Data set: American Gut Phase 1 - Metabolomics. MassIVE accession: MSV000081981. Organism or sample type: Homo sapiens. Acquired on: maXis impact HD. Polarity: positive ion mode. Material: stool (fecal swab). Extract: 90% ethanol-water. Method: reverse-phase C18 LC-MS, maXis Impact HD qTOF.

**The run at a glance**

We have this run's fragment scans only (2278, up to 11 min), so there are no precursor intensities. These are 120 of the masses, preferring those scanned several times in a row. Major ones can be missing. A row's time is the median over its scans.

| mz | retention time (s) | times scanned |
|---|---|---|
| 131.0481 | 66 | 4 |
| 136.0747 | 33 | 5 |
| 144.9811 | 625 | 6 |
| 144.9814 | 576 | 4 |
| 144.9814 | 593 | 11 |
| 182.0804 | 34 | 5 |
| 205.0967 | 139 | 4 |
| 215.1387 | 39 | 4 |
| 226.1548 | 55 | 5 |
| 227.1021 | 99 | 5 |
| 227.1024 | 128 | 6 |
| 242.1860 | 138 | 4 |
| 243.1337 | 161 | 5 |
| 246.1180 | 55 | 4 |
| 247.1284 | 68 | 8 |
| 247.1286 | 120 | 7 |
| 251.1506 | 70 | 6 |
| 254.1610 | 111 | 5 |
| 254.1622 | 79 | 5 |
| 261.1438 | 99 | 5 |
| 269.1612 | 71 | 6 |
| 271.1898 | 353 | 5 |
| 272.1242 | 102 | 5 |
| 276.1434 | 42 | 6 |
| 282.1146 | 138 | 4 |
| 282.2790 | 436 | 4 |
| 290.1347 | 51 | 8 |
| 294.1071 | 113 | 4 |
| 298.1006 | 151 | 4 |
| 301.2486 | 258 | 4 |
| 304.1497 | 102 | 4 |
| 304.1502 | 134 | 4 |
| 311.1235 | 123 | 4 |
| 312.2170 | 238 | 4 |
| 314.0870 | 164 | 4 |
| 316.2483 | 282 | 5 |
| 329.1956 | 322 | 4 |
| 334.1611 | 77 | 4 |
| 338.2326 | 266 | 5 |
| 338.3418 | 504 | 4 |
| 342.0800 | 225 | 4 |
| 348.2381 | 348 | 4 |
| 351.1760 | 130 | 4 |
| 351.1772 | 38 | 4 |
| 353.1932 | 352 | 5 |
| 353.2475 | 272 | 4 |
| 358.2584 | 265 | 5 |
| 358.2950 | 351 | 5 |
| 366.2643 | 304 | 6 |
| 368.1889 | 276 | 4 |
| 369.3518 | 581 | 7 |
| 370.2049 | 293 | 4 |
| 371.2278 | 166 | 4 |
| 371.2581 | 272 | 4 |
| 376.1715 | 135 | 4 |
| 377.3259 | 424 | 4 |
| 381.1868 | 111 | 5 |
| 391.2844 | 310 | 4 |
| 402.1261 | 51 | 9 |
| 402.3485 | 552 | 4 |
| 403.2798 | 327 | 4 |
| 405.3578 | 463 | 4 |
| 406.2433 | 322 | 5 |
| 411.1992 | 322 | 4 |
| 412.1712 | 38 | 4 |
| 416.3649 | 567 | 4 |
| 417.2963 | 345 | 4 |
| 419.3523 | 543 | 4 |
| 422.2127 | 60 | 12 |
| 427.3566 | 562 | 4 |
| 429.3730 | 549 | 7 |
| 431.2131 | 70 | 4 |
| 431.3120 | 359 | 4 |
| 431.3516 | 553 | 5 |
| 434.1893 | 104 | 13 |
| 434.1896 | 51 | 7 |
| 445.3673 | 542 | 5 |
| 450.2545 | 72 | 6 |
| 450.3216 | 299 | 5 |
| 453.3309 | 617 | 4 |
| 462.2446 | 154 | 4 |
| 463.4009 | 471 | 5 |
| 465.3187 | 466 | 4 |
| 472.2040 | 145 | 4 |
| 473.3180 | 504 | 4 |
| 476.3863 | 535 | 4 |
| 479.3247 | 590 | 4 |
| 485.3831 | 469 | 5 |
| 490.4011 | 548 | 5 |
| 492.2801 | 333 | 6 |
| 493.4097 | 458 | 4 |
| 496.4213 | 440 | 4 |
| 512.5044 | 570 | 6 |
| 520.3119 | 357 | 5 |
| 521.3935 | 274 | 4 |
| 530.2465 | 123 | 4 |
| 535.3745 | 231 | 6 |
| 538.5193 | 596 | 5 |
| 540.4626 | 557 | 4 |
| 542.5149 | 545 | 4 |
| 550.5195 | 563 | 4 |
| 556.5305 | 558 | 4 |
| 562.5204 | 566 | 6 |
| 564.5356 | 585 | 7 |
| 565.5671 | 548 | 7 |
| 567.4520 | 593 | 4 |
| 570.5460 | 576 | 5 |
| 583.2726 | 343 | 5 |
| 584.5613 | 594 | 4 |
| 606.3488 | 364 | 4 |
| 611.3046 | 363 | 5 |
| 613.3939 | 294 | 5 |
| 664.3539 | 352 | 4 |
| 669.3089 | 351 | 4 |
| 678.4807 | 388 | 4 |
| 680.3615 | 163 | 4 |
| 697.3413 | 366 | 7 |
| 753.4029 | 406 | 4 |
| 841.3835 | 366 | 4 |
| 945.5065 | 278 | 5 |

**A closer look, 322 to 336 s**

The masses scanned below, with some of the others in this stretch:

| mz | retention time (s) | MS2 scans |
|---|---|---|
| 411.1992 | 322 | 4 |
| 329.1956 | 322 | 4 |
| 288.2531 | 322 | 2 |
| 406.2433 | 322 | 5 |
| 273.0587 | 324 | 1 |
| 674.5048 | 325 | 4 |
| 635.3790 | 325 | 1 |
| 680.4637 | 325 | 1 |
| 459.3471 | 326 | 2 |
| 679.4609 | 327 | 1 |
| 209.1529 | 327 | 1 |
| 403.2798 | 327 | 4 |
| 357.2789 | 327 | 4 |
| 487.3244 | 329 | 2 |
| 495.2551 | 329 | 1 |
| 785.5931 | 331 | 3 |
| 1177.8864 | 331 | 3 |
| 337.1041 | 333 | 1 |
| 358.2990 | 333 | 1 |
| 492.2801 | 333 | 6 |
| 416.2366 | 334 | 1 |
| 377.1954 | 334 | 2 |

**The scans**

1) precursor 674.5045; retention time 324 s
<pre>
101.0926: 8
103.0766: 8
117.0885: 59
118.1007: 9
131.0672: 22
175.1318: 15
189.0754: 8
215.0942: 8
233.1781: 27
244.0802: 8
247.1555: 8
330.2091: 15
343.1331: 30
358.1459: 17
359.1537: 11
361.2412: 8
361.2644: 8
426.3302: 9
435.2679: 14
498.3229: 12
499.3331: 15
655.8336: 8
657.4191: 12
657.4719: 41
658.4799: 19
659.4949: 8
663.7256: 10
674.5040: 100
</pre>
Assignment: Ion formula probably C33H72NO12+. This scan alone may not settle the call.

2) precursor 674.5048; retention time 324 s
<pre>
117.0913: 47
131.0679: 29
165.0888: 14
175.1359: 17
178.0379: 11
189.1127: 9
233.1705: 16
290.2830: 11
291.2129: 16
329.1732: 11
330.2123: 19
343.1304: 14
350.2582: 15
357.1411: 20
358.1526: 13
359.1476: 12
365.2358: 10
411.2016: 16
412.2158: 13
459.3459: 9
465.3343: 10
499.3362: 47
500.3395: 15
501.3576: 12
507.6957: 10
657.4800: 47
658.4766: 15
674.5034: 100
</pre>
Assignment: Ion formula probably C33H72NO12+. This scan alone may not settle the call.

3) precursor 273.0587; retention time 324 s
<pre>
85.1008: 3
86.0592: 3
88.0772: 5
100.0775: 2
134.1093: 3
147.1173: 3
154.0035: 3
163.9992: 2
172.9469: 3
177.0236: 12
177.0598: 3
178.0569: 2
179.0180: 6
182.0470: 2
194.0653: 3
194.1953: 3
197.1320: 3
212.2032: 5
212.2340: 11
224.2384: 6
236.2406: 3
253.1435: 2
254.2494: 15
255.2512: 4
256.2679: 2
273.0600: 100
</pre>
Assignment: Low-mass fragments fit 86.0592 C4H8NO+.

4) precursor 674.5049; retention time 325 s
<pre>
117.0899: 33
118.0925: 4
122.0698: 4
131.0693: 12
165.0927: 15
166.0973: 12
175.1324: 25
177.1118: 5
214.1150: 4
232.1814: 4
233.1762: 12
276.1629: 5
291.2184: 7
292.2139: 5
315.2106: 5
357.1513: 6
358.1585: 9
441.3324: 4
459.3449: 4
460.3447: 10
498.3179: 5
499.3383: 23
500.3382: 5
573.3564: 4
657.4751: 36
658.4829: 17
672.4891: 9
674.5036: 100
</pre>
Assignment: Ion formula probably C33H72NO12+. This scan alone may not settle the call. Confidence 0.61.
Peak assignments:
m/z 117.0899 C6H13O2+
m/z 131.0693 C6H11O3+
m/z 166.0973 C10H14O2+•
m/z 175.1324 C9H19O3+
m/z 177.1118 C8H17O4+
m/z 232.1814 C16H24O+•
m/z 233.1762 C15H23NO+•
m/z 291.2184 C18H29NO2+•
m/z 315.2106 C24H27+
m/z 500.3382 C23H50NO10+ (loss of C10H22O2)
m/z 657.4751 C33H69O12+ (loss of NH3)
m/z 674.5036 precursor

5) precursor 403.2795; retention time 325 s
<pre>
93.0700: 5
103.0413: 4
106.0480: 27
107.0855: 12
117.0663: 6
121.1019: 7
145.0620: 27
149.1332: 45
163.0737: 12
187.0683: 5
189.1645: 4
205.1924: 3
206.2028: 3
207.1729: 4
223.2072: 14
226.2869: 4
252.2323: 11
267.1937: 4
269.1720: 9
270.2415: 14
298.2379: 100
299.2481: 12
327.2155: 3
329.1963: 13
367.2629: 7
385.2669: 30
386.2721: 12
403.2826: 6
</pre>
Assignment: Ion C20H39N2O6+, likely [M+H]+ of C20H38N2O6; structure open.

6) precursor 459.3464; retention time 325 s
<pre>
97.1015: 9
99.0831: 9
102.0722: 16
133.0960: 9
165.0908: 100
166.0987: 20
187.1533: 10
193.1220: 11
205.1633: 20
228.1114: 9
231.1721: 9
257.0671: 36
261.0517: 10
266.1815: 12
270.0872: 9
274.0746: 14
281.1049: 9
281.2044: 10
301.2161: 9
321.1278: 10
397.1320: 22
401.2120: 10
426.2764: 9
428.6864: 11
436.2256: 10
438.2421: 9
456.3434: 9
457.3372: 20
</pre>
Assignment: Ion formula probably C29H47O4+. Much of the strong signal is not assigned to this ion.

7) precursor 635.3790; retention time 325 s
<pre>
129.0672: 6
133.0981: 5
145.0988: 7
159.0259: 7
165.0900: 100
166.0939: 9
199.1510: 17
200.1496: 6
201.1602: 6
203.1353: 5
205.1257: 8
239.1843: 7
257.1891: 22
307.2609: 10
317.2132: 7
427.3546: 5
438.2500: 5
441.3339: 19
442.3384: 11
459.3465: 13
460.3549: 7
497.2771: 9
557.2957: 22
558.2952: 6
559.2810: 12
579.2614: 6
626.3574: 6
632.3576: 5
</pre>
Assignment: Ion formula probably C35H55O10+. This scan alone may not settle the call. Confidence 0.72.
Peak assignments:
m/z 165.0900 C10H13O2+
m/z 257.1891 C18H25O+
m/z 307.2609 C20H35O2+
m/z 427.3546 C29H47O2+
m/z 441.3339 C29H45O3+ (loss of C6H10O7)
m/z 459.3465 C29H47O4+ (loss of C6H8O6)

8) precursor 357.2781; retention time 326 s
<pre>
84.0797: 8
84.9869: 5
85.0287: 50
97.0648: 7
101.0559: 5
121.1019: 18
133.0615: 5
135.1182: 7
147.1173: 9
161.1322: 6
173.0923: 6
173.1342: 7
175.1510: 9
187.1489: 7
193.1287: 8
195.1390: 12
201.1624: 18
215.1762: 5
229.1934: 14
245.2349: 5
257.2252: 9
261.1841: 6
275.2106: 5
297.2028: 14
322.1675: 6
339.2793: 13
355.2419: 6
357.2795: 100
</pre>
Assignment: Low-mass fragments fit 161.1322 C12H17+, 97.0648 C6H9O+, 85.0287 C4H5O2+, 84.0797 C5H10N+.

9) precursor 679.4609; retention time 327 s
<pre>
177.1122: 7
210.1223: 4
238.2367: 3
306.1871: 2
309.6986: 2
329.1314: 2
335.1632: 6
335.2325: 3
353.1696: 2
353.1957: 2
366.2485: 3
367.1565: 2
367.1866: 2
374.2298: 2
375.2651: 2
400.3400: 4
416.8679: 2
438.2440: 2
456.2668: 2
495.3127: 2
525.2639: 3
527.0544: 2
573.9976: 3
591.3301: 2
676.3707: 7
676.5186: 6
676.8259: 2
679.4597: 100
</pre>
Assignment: Ion formula probably C33H68NaO12+. This ion alone may not settle the call.

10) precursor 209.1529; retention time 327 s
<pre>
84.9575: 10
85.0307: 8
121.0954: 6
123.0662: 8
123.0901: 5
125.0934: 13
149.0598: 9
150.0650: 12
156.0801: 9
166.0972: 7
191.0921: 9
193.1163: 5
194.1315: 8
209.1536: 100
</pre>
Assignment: Ion formula probably C13H21O2+. This scan alone may not settle the call.

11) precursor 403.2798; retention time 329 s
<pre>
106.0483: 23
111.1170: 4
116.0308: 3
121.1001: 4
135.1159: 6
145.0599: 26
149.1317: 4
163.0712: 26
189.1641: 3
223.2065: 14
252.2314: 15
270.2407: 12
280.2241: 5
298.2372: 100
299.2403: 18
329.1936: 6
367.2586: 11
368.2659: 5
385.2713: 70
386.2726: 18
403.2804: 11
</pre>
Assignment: Ion C20H39N2O6+, likely [M+H]+ of C20H38N2O6; structure open. Confidence 0.91. Class: Carboxylic acids and derivatives.
Ranked candidates for C20H38N2O6 [M+H]+:
CC(C)CCCCCCCCCC(O)CC(=O)NCC(=O)NC(CO)C(=O)O (in silico), p=12%
CCCCCCCCCCCCC(O)CC(=O)NCC(=O)NC(CO)C(=O)O (in silico), p=6%
not listed, p=82%
Peak assignments:
m/z 135.1159 C10H15+
m/z 145.0599 C5H9N2O3+
m/z 163.0712 C5H11N2O4+
m/z 252.2314 C16H30NO+ (loss of C4H9NO5)
m/z 270.2407 C16H32NO2+ (loss of C4H7NO4)
m/z 298.2372 C17H32NO3+ (loss of C3H7NO3)
m/z 329.1936 C17H29O6+ (loss of C3H10N2)
m/z 367.2586 C20H35N2O4+ (loss of 2 H2O)
m/z 403.2804 precursor

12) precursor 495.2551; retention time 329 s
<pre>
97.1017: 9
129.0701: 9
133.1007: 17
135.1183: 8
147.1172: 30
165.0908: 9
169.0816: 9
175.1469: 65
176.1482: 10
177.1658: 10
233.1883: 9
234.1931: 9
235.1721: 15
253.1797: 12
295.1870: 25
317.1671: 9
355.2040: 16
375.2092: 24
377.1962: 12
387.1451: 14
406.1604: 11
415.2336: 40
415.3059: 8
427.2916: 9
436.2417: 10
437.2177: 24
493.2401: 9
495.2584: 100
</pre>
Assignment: Low-mass fragments fit 165.0908 C10H13O2+, 133.1007 C10H13+, 129.0701 C10H9+.

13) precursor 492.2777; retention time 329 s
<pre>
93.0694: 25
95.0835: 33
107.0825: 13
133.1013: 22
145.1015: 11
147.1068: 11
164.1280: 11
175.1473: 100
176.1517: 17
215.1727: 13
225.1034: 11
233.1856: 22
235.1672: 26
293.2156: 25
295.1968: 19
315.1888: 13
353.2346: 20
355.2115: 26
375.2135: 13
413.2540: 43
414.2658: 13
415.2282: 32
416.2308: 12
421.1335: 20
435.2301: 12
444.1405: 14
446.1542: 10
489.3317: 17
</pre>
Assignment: Ion formula probably C27H42NO5S+. Confidence 0.61.
Peak assignments:
m/z 93.0694 C7H9+
m/z 133.1013 C10H13+
m/z 164.1280 C7H18NO3+
m/z 175.1473 C13H19+
m/z 235.1672 C15H23O2+
m/z 293.2156 C18H31NS+•
m/z 353.2346 C17H37O5S+ (loss of C10H5N)
m/z 355.2115 C22H29NO3+•
m/z 413.2540 C25H35NO4+•
m/z 415.2282 C25H35O3S+ (loss of C2H7NO2)

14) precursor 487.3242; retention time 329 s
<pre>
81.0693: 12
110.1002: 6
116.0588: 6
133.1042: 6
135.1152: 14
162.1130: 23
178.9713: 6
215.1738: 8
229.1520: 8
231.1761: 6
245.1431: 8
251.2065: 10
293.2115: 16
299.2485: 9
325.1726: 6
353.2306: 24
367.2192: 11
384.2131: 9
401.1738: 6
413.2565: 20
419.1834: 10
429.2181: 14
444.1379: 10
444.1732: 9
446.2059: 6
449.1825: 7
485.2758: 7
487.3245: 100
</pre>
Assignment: Low-mass fragments fit 135.1152 C10H15+, 81.0693 C6H9+.

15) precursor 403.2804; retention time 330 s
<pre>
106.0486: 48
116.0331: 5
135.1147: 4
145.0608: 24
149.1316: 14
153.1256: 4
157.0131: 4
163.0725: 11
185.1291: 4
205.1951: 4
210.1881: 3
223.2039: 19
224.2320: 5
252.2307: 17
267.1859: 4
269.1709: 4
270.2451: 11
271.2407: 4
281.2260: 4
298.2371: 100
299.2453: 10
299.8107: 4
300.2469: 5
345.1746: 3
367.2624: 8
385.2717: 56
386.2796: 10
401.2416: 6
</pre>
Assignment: Ion C20H39N2O6+, likely [M+H]+ of C20H38N2O6; structure open. Confidence 0.92. Class: Carboxylic acids and derivatives.
Ranked candidates for C20H38N2O6 [M+H]+:
CC(C)CCCCCCCCCC(O)CC(=O)NCC(=O)NC(CO)C(=O)O (in silico), p=12%
CCCCCCCCCCCCC(O)CC(=O)NCC(=O)NC(CO)C(=O)O (in silico), p=6%
not listed, p=82%
Peak assignments:
m/z 106.0486 C3H8NO3+
m/z 116.0331 C4H6NO3+
m/z 145.0608 C5H9N2O3+
m/z 149.1316 C11H17+
m/z 205.1951 C15H25+ (loss of C5H14N2O6)
m/z 223.2039 C15H27O+ (loss of C5H12N2O5)
m/z 252.2307 C16H30NO+ (loss of C4H9NO5)
m/z 298.2371 C17H32NO3+ (loss of C3H7NO3)

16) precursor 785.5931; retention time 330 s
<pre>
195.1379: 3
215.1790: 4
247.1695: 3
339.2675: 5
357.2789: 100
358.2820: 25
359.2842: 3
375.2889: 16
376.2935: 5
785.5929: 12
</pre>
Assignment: The ion is C48H81O8+. Confidence 1.00. Class: Steroids and steroid derivatives.
Peak assignments:
m/z 339.2675 C24H35O+
m/z 357.2789 C24H37O2+
m/z 375.2889 C24H39O3+
m/z 785.5929 precursor

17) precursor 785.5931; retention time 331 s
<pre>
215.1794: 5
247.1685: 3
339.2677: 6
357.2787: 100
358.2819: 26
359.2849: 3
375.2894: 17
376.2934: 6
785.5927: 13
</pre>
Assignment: The ion is C48H81O8+. Confidence 1.00. Class: Steroids and steroid derivatives.
Peak assignments:
m/z 215.1794 C16H23+
m/z 339.2677 C24H35O+
m/z 357.2787 C24H37O2+
m/z 375.2894 C24H39O3+
m/z 785.5927 precursor

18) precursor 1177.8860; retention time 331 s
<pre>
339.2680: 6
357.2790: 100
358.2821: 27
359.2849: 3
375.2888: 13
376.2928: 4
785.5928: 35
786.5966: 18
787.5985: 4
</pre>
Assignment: Ion formula probably C71H122N2O9P+. This scan alone may not settle the call. Confidence 0.77.
Peak assignments:
m/z 339.2680 C24H35O+
m/z 357.2790 C24H37O2+

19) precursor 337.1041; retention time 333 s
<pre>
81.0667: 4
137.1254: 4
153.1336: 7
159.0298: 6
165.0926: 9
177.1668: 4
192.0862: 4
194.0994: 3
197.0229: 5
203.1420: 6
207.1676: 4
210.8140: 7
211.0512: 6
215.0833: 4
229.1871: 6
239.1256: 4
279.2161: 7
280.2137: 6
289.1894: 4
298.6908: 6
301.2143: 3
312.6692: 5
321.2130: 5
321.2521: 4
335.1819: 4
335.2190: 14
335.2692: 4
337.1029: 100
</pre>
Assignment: Ion formula probably C18H18NaO5+. This scan alone may not settle the call.

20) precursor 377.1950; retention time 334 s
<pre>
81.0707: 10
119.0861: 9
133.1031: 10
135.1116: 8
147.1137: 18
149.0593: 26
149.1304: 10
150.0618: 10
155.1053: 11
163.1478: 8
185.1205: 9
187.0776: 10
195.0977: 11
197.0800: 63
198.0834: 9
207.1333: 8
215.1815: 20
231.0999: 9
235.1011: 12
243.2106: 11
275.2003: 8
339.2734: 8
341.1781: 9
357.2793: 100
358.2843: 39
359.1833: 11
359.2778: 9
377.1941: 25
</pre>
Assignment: Ion formula probably C21H29O6+. This scan alone may not settle the call. Much of the strong signal is not assigned to this ion.

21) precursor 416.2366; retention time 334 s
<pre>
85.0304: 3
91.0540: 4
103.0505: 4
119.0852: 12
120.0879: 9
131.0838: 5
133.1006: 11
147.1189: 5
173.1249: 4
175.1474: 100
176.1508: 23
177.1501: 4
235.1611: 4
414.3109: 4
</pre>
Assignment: [M+H]+ of C23H33N3O2S; best candidate, uncertain: Cc1cc(C(C)(C)C)cc(C)c1CN1CCN(c2ccc(S(N)(=O)=O)cc2)CC1. Confidence 0.50.
Ranked candidates for C23H33N3O2S [M+H]+:
Cc1cc(C(C)(C)C)cc(C)c1CN1CCN(c2ccc(S(N)(=O)=O)cc2)CC1, p=50%
not listed, p=50%
Peak assignments:
m/z 119.0852 C9H11+
m/z 133.1006 C10H13+
m/z 147.1189 C8H19S+
m/z 175.1474 C13H19+

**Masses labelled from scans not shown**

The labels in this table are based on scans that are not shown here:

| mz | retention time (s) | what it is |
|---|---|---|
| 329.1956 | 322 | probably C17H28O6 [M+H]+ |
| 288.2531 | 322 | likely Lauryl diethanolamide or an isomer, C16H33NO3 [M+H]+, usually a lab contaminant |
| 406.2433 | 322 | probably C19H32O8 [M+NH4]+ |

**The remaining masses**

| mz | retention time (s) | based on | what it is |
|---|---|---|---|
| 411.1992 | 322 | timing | probably [M+Na]+ of the molecule that gives 406.2433 (C19H32O8) |
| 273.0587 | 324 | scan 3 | not assigned |
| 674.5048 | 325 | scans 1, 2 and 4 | tentatively C33H72NO12+ |
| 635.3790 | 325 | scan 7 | tentatively C35H55O10+ |
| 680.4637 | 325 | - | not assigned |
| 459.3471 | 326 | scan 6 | tentatively C29H47O4+ (the spectrum may be mixed) |
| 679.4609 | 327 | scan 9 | tentatively C33H68NaO12+ |
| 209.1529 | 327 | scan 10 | tentatively C13H21O2+ |
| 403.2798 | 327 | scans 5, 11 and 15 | probably C20H38N2O6 [M+H]+ |
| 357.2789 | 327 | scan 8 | not assigned |
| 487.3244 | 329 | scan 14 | not assigned |
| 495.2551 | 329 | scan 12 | not assigned |
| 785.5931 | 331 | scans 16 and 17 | C48H81O8+ |
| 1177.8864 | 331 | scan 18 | tentatively C71H122N2O9P+ |
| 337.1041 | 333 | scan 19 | tentatively C18H18NaO5+ |
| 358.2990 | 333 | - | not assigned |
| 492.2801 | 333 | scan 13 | tentatively C27H42NO5S+ |
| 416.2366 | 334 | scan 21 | tentatively Cc1cc(C(C)(C)C)cc(C)c1CN1CCN(c2ccc(S(N)(=O)=O)cc2)CC1, C23H33N3O2S [M+H]+ |
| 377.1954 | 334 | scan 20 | tentatively C21H29O6+ (the spectrum may be mixed) |

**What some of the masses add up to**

- At 322 s, 2 masses probably come from one molecule, C19H32O8: 406.2433 [M+NH4]+ and 411.1992 [M+Na]+.